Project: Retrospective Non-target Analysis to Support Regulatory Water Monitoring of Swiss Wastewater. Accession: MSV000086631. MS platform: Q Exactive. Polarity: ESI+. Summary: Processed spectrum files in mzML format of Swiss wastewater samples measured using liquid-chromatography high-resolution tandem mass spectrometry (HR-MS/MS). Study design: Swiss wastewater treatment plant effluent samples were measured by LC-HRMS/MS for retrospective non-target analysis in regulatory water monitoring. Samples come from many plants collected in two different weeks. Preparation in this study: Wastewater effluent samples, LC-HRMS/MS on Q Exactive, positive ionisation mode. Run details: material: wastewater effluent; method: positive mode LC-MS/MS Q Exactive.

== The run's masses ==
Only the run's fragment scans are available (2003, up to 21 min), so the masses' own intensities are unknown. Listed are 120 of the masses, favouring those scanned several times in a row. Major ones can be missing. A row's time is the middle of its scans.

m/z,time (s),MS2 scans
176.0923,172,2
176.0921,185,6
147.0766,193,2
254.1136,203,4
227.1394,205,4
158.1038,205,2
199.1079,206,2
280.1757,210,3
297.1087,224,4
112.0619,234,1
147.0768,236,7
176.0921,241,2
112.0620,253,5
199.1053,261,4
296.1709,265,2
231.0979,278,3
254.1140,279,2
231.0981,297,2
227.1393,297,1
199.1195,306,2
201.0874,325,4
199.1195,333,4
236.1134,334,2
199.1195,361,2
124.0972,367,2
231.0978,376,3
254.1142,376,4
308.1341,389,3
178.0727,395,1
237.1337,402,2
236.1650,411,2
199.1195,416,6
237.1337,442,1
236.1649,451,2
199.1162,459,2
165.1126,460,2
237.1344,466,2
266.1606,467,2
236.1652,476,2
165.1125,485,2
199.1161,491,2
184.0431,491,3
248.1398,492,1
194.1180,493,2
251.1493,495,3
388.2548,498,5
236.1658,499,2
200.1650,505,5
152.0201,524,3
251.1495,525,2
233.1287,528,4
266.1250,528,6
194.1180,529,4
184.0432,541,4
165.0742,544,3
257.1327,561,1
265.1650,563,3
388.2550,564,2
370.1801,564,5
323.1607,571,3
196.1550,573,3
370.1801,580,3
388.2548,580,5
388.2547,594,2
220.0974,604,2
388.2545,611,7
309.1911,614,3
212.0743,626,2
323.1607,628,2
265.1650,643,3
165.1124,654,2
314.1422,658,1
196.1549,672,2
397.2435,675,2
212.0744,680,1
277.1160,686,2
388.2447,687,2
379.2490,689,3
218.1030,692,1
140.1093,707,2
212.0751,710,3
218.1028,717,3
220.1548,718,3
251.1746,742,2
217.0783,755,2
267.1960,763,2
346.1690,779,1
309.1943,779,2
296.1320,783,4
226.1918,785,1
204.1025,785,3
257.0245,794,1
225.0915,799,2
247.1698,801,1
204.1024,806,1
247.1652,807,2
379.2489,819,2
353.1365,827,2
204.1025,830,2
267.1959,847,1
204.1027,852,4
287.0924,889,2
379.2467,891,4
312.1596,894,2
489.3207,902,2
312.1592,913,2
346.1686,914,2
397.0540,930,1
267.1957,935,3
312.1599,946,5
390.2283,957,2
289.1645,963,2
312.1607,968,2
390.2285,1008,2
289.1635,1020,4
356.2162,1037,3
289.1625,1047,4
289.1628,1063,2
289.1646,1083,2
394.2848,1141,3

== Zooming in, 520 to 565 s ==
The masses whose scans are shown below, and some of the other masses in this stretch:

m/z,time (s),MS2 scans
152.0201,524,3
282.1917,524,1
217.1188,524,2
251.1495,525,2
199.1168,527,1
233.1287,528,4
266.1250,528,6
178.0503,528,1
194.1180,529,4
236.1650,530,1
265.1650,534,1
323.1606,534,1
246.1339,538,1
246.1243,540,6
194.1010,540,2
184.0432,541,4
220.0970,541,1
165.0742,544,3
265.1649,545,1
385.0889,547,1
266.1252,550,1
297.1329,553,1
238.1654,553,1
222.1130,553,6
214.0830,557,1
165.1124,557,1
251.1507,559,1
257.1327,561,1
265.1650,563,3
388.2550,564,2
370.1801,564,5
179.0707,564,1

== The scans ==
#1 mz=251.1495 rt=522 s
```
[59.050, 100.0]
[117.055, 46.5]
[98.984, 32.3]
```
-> Ion C11H23O6+, likely [M+H]+ of C11H22O6; structure open.
Peak assignments: m/z 59.050 C3H7O+ loss of C8H16O5; m/z 117.055 C5H9O3+ loss of C6H14O3

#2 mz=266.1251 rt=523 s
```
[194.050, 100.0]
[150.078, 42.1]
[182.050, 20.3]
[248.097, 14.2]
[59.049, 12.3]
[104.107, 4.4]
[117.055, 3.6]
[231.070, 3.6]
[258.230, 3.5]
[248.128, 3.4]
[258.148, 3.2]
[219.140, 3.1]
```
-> Ion formula C11H16N5O3+; adduct and structure open. A better scan would help confirm this.

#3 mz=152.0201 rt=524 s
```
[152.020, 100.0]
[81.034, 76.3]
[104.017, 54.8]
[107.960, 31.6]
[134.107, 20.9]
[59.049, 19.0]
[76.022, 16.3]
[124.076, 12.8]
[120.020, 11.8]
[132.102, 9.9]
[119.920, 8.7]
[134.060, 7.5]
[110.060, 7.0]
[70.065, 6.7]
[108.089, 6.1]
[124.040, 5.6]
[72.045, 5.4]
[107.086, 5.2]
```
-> Tentative composition C4H10NOS2+. A better scan would help confirm this.

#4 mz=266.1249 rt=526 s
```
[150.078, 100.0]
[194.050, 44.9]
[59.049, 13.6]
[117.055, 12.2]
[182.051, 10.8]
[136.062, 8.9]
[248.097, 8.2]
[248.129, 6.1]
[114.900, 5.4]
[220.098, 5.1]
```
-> Ion C11H16N5O3+, likely [M+H]+ of C11H15N5O3; structure open. Class: Purine nucleosides.
Peak assignments: m/z 59.049 C3H7O+; m/z 117.055 C5H9O3+ loss of C6H7N5; m/z 136.062 C5H6N5+ loss of C6H10O3; m/z 150.078 C6H8N5+ loss of C5H8O3
Possible structures for C11H15N5O3 [M+H]+ (probability): N6-Methyl-deoxyadenosine, CNc1ncnc2c1ncn2C1CC(O)C(CO)O1 (0.21); not listed (0.79)

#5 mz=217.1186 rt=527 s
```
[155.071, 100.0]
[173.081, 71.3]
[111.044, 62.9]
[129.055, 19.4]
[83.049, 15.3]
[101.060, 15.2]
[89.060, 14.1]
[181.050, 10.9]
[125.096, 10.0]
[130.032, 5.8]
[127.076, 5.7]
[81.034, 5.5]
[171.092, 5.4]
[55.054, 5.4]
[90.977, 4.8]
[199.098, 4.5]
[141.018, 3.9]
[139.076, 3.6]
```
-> Low-mass fragments fit 173.081 C8H13O4+, 155.071 C8H11O3+, 129.055 C6H9O3+, 127.076 C7H11O2+, 125.096 C8H13O+, 111.044 C6H7O2+, 101.060 C5H9O2+, 89.060 C4H9O2+, 83.049 C5H7O+, 81.034 C5H5O+, 55.054 C4H7+. Tentative formulas, best first: C9H17N2O4+ 0.43.

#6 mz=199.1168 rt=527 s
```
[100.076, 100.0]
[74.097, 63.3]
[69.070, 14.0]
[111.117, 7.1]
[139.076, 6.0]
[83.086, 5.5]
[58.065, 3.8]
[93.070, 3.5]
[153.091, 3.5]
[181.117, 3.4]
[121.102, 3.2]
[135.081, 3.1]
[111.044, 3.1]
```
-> Low-mass fragments fit 111.117 C8H15+, 100.076 C5H10NO+, 83.086 C6H11+, 74.097 C4H12N+, 69.070 C5H9+.

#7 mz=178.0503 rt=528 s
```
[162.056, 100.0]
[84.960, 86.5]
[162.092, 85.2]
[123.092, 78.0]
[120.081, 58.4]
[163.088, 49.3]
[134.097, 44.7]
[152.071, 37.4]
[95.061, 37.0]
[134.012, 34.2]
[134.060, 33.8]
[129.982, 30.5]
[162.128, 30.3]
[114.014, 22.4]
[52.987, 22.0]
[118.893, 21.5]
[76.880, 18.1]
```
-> Ion C9H8NO3+, likely [M+H]+ of C9H7NO3; structure open. Some main peaks are unassigned, so the spectrum may be mixed.

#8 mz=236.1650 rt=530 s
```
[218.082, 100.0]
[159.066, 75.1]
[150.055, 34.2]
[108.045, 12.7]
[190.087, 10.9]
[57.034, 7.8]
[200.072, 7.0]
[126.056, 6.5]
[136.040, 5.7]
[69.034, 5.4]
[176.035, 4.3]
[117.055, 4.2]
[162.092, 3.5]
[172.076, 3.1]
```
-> Low-mass fragments fit 126.056 C6H8NO2+, 108.045 C6H6NO+, 69.034 C4H5O+, 57.034 C3H5O+.

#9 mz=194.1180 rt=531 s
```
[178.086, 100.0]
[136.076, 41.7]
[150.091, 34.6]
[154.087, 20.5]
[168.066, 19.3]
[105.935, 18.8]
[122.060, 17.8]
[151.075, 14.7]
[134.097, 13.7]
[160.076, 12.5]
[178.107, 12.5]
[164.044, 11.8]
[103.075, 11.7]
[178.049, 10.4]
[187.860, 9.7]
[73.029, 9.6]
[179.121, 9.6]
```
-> Ion formula C11H16NO2+; adduct and structure open.
Peak assignments: m/z 73.029 C3H5O2+ loss of C8H11N; m/z 103.075 C5H11O2+ loss of C6H5N; m/z 122.060 C7H8NO+ loss of C4H8O; m/z 134.097 C9H12N+ loss of C2H4O2; m/z 136.076 C8H10NO+ loss of C3H6O; m/z 150.091 C9H12NO+ loss of C2H4O; m/z 151.075 C9H11O2+ loss of C2H5N; m/z 154.087 C8H12NO2+ loss of C3H4; m/z 160.076 C10H10NO+; m/z 178.086 C10H12NO2+ loss of CH4

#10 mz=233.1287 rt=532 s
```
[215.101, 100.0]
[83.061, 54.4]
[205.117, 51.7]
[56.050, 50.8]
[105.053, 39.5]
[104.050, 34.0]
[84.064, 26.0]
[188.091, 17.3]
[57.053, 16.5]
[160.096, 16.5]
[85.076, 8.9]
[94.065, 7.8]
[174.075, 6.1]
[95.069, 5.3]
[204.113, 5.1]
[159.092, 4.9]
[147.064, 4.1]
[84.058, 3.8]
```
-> Tentative composition C13H17N2O2+. A better scan would help confirm this. Some main peaks are unassigned, so the spectrum may be mixed.

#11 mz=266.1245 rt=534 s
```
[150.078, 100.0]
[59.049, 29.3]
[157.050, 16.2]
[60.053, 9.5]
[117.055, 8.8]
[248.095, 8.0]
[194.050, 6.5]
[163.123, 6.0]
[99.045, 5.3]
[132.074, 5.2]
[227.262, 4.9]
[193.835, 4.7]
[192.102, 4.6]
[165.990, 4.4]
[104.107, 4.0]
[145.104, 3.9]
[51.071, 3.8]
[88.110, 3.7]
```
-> Ion C11H16N5O3+, likely [M+H]+ of C11H15N5O3; structure open. Class: Purine nucleosides.
Peak assignments: m/z 59.049 C3H7O+; m/z 99.045 C5H7O2+ loss of C6H9N5O; m/z 117.055 C5H9O3+ loss of C6H7N5; m/z 150.078 C6H8N5+ loss of C5H8O3; m/z 163.123 C10H15N2+ loss of CHN3O3
Possible structures for C11H15N5O3 [M+H]+ (probability): N6-Methyl-deoxyadenosine, CNc1ncnc2c1ncn2C1CC(O)C(CO)O1 (0.25); C=C1NC(N)=Nc2c1ncn2C1CC(O)C(CO)O1 (0.03); not listed (0.72)

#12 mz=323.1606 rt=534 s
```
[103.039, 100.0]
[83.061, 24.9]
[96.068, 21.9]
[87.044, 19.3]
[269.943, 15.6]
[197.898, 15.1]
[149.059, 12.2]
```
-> Low-mass fragments fit 103.039 C4H7O3+, 87.044 C4H7O2+, 83.061 C4H7N2+. Tentative formulas, best first: C16H23N2O5+ 0.38.

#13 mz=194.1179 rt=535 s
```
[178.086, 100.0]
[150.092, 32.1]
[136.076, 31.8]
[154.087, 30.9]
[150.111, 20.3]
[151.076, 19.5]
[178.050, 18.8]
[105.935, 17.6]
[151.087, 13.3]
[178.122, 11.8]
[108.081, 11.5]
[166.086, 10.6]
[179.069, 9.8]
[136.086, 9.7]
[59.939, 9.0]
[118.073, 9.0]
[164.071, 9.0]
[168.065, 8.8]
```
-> Tentative composition C11H16NO2+.
Peak assignments: m/z 108.081 C7H10N+ loss of C4H6O2; m/z 136.076 C8H10NO+ loss of C3H6O; m/z 150.092 C9H12NO+ loss of C2H4O; m/z 151.076 C9H11O2+ loss of C2H5N; m/z 154.087 C8H12NO2+ loss of C3H4; m/z 164.071 C9H10NO2+ loss of C2H6; m/z 166.086 C9H12NO2+ loss of C2H4; m/z 178.086 C10H12NO2+ loss of CH4

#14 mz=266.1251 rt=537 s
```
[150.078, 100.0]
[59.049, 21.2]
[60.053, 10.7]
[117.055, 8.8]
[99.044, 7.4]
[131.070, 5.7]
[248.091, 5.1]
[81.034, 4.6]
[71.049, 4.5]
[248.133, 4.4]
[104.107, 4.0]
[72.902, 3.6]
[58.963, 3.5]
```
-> Ion C11H16N5O3+, likely [M+H]+ of C11H15N5O3; structure open. Class: Purine nucleosides.
Peak assignments: m/z 59.049 C3H7O+; m/z 71.049 C4H7O+ loss of C7H9N5O2; m/z 81.034 C5H5O+ loss of C6H11N5O2; m/z 99.044 C5H7O2+ loss of C6H9N5O; m/z 117.055 C5H9O3+ loss of C6H7N5; m/z 131.070 C6H11O3+ loss of C5H5N5; m/z 150.078 C6H8N5+ loss of C5H8O3
Possible structures for C11H15N5O3 [M+H]+ (probability): N6-Methyl-deoxyadenosine, CNc1ncnc2c1ncn2C1CC(O)C(CO)O1 (0.25); C=C1NC(N)=Nc2c1ncn2C1CC(O)C(CO)O1 (0.03); not listed (0.72)

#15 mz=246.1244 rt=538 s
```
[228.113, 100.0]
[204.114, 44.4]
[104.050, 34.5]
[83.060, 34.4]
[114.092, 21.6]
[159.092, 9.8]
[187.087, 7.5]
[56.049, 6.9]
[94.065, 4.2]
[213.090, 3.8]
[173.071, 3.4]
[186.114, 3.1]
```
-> Neutral formula C13H15N3O2 ([M+H]+); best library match 4-Acetamidoantipyrine, SMILES n1(C)c(C)c(NC(C)=O)c(=O)n1-c1ccccc1. (Organoheterocyclic compounds / Azoles).
Peak assignments: m/z 56.049 C3H6N+ loss of C10H10N2O2; m/z 94.065 C6H8N+ loss of C7H8N2O2; m/z 104.050 C7H6N+ loss of C6H10N2O2; m/z 159.092 C10H11N2+ loss of C3H5NO2; m/z 173.071 C10H9N2O+ loss of C3H7NO; m/z 187.087 C11H11N2O+ (*c1c(C)n(C)n(-c2ccccc2)c1=O); m/z 204.114 C11H14N3O+ loss of C2H2O; m/z 228.113 C13H14N3O+ loss of H2O

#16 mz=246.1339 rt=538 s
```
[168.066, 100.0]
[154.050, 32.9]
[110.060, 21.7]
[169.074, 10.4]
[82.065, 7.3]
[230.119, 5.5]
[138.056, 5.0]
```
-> Low-mass fragments fit 110.060 C6H8NO+, 82.065 C5H8N+.

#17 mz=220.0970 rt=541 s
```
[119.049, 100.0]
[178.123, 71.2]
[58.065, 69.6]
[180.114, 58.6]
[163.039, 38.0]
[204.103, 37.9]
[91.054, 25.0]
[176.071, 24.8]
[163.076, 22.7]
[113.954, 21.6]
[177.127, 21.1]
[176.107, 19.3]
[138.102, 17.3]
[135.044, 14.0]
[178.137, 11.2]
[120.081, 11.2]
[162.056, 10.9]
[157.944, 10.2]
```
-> Ion formula C12H14NO3+; adduct and structure open.
Peak assignments: m/z 58.065 C3H8N+ loss of C9H6O3; m/z 91.054 C7H7+ loss of C5H7NO3; m/z 119.049 C8H7O+ loss of C4H7NO2; m/z 120.081 C8H10N+ loss of C4H4O3; m/z 135.044 C8H7O2+ loss of C4H7NO; m/z 162.056 C9H8NO2+ loss of C3H6O; m/z 163.039 C9H7O3+ loss of C3H7N; m/z 163.076 C10H11O2+ loss of C2H3NO; m/z 176.071 C10H10NO2+ loss of C2H4O; m/z 176.107 C11H14NO+ loss of CO2

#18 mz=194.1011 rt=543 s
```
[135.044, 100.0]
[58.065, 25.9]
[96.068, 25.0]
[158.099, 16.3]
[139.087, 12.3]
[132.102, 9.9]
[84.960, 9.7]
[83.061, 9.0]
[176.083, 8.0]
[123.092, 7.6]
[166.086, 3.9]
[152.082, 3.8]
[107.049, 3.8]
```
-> Low-mass fragments fit 132.102 C6H14NO2+, 83.061 C4H7N2+, 58.065 C3H8N+.

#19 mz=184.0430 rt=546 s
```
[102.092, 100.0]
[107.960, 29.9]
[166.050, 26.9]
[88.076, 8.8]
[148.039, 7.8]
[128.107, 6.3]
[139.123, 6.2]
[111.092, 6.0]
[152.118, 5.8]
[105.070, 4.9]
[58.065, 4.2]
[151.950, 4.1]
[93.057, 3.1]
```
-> No annotation.

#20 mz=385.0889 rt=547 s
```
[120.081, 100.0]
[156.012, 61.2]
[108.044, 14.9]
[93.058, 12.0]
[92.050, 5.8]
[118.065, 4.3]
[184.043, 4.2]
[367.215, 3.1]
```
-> Tentative composition C16H21N2O5S2+.
Peak assignments: m/z 92.050 C6H6N+; m/z 93.058 C6H7N+•; m/z 108.044 C6H6NO+; m/z 118.065 C8H8N+; m/z 120.081 C8H10N+; m/z 156.012 C6H6NO2S+; m/z 184.043 C8H10NO2S+
Possible structures for C16H20N2O5S2 [M+H]+ (probability): 4-[2-[2-(4-aminophenyl)sulfonylethoxy]ethylsulfonyl]aniline, Nc1ccc(S(=O)(=O)CCOCCS(=O)(=O)c2ccc(N)cc2)cc1 (0.46); not listed (0.54)

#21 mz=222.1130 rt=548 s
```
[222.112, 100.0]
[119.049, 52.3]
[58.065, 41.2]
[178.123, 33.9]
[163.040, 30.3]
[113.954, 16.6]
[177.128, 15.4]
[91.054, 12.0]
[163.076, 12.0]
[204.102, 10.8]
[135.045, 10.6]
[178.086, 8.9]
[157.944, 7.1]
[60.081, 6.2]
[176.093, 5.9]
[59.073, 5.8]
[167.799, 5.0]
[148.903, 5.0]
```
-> Ion formula C12H16NO3+; adduct and structure open.
Peak assignments: m/z 58.065 C3H8N+ loss of C9H8O3; m/z 60.081 C3H10N+ loss of C9H6O3; m/z 91.054 C7H7+ loss of C5H9NO3; m/z 119.049 C8H7O+ loss of C4H9NO2; m/z 135.045 C8H7O2+ loss of C4H9NO; m/z 163.040 C9H7O3+ loss of C3H9N; m/z 163.076 C10H11O2+ loss of C2H5NO; m/z 178.086 C10H12NO2+ loss of C2H4O; m/z 178.123 C11H16NO+ loss of CO2; m/z 204.102 C12H14NO2+ loss of H2O; m/z 222.112 C12H16NO3+ precursor

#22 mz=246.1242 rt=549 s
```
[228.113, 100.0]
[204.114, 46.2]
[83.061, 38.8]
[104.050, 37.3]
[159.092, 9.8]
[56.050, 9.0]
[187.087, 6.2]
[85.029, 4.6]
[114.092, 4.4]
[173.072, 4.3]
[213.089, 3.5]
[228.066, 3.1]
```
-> [M+H]+, C13H15N3O2, c1ccccc1-n1c(=O)c(NC(C)=O)c(C)n1C, 4-Acetamidoantipyrine [level 2]. (Organoheterocyclic compounds > Azoles).
Peak assignments: m/z 56.050 C3H6N+ loss of C10H10N2O2; m/z 83.061 C4H7N2+ loss of C9H9NO2; m/z 104.050 C7H6N+ loss of C6H10N2O2; m/z 159.092 C10H11N2+ loss of C3H5NO2; m/z 173.072 C10H9N2O+ loss of C3H7NO; m/z 187.087 C11H11N2O+ (*c1c(C)n(C)n(-c2ccccc2)c1=O); m/z 204.114 C11H14N3O+ loss of C2H2O; m/z 228.113 C13H14N3O+ loss of H2O

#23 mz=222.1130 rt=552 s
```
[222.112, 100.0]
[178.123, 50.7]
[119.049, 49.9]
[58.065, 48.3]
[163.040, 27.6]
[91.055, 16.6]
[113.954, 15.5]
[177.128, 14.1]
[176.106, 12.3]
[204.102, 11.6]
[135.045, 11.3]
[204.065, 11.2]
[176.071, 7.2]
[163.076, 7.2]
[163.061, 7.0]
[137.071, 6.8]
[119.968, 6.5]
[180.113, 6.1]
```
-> Ion formula C12H16NO3+; adduct and structure open.
Peak assignments: m/z 58.065 C3H8N+ loss of C9H8O3; m/z 91.055 C7H7+ loss of C5H9NO3; m/z 119.049 C8H7O+ loss of C4H9NO2; m/z 135.045 C8H7O2+ loss of C4H9NO; m/z 163.040 C9H7O3+ loss of C3H9N; m/z 163.076 C10H11O2+ loss of C2H5NO; m/z 176.071 C10H10NO2+ loss of C2H6O; m/z 178.123 C11H16NO+ loss of CO2; m/z 204.102 C12H14NO2+ loss of H2O; m/z 222.112 C12H16NO3+ precursor

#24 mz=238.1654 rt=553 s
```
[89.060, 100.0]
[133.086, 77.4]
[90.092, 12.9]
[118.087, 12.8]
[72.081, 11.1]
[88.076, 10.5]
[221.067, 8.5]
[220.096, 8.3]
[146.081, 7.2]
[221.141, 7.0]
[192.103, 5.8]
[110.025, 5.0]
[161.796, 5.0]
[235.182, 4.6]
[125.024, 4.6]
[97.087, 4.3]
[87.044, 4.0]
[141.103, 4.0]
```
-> Ion C10H24NO5+, likely [M+NH4]+ of C10H20O5; structure open. Class: Organooxygen compounds.
Peak assignments: m/z 87.044 C4H7O2+; m/z 89.060 C4H9O2+ loss of C6H15NO3; m/z 133.086 C6H13O3+ loss of C4H11NO2
Possible structures (probability): 15-Crown-5, C1COCCOCCOCCOCCO1 as [M+NH4]+ (0.47); 2-[2-[2-[2-(2-aminoethoxy)ethoxy]ethoxy]ethoxy]ethanol, NCCOCCOCCOCCOCCO as [M+H]+ (0.24); 1,2,5,8,11-pentaoxacyclopentadecane, C1CCOOCCOCCOCCOC1 as [M+NH4]+ (0.04); not listed (0.25)

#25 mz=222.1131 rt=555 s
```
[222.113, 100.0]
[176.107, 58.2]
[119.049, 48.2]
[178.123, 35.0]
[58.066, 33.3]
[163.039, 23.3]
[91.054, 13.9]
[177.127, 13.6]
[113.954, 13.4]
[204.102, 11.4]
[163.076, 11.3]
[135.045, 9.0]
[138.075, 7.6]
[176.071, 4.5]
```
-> Ion C12H16NO3+, likely [M+H]+ of C12H15NO3; structure open.
Peak assignments: m/z 58.066 C3H8N+ loss of C9H8O3; m/z 91.054 C7H7+ loss of C5H9NO3; m/z 119.049 C8H7O+ loss of C4H9NO2; m/z 135.045 C8H7O2+ loss of C4H9NO; m/z 163.039 C9H7O3+ loss of C3H9N; m/z 163.076 C10H11O2+ loss of C2H5NO; m/z 176.071 C10H10NO2+ loss of C2H6O; m/z 176.107 C11H14NO+ loss of CH2O2; m/z 178.123 C11H16NO+ loss of CO2; m/z 204.102 C12H14NO2+ loss of H2O; m/z 222.113 C12H16NO3+ precursor

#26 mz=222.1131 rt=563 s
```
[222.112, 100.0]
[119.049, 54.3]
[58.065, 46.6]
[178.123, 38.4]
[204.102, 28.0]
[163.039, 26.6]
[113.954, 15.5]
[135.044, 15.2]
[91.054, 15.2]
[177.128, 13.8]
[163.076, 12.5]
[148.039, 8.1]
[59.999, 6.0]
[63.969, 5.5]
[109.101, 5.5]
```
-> Ion formula C12H16NO3+; adduct and structure open.
Peak assignments: m/z 58.065 C3H8N+ loss of C9H8O3; m/z 91.054 C7H7+ loss of C5H9NO3; m/z 109.101 C8H13+ loss of C4H3NO3; m/z 119.049 C8H7O+ loss of C4H9NO2; m/z 135.044 C8H7O2+ loss of C4H9NO; m/z 148.039 C8H6NO2+ loss of C4H10O; m/z 163.039 C9H7O3+ loss of C3H9N; m/z 163.076 C10H11O2+ loss of C2H5NO; m/z 178.123 C11H16NO+ loss of CO2; m/z 204.102 C12H14NO2+ loss of H2O; m/z 222.112 C12H16NO3+ precursor

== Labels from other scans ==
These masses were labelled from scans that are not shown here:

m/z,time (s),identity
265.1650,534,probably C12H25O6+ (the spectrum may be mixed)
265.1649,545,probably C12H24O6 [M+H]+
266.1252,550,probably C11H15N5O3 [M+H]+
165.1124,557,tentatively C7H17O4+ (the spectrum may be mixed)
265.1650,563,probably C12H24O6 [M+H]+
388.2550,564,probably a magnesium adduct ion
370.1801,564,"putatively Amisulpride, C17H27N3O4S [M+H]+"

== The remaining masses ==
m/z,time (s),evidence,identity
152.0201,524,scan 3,tentatively C4H10NOS2+
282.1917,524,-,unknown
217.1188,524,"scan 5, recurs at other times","unknown (perhaps background, or a peak's tail)"
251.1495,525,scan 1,probably C11H22O6 [M+H]+
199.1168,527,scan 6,unknown
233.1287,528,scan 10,tentatively C13H17N2O2+ (the spectrum may be mixed)
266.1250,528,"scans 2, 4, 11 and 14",probably C11H15N5O3 [M+H]+
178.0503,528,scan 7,probably C9H7NO3 [M+H]+ (the spectrum may be mixed)
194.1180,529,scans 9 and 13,C11H16NO2+
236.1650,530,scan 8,unknown
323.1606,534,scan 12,unknown
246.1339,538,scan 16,unknown
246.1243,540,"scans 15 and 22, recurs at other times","putatively 4-Acetamidoantipyrine, C13H15N3O2 [M+H]+ (perhaps background, or a peak's tail)"
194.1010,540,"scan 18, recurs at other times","unknown (perhaps background, or a peak's tail)"
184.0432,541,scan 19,unknown
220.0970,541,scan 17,C12H14NO3+
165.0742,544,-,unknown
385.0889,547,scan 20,tentatively C16H21N2O5S2+
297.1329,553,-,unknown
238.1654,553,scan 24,probably C10H20O5 [M+NH4]+
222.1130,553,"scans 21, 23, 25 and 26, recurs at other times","probably C12H15NO3 [M+H]+ (perhaps background, or a peak's tail)"
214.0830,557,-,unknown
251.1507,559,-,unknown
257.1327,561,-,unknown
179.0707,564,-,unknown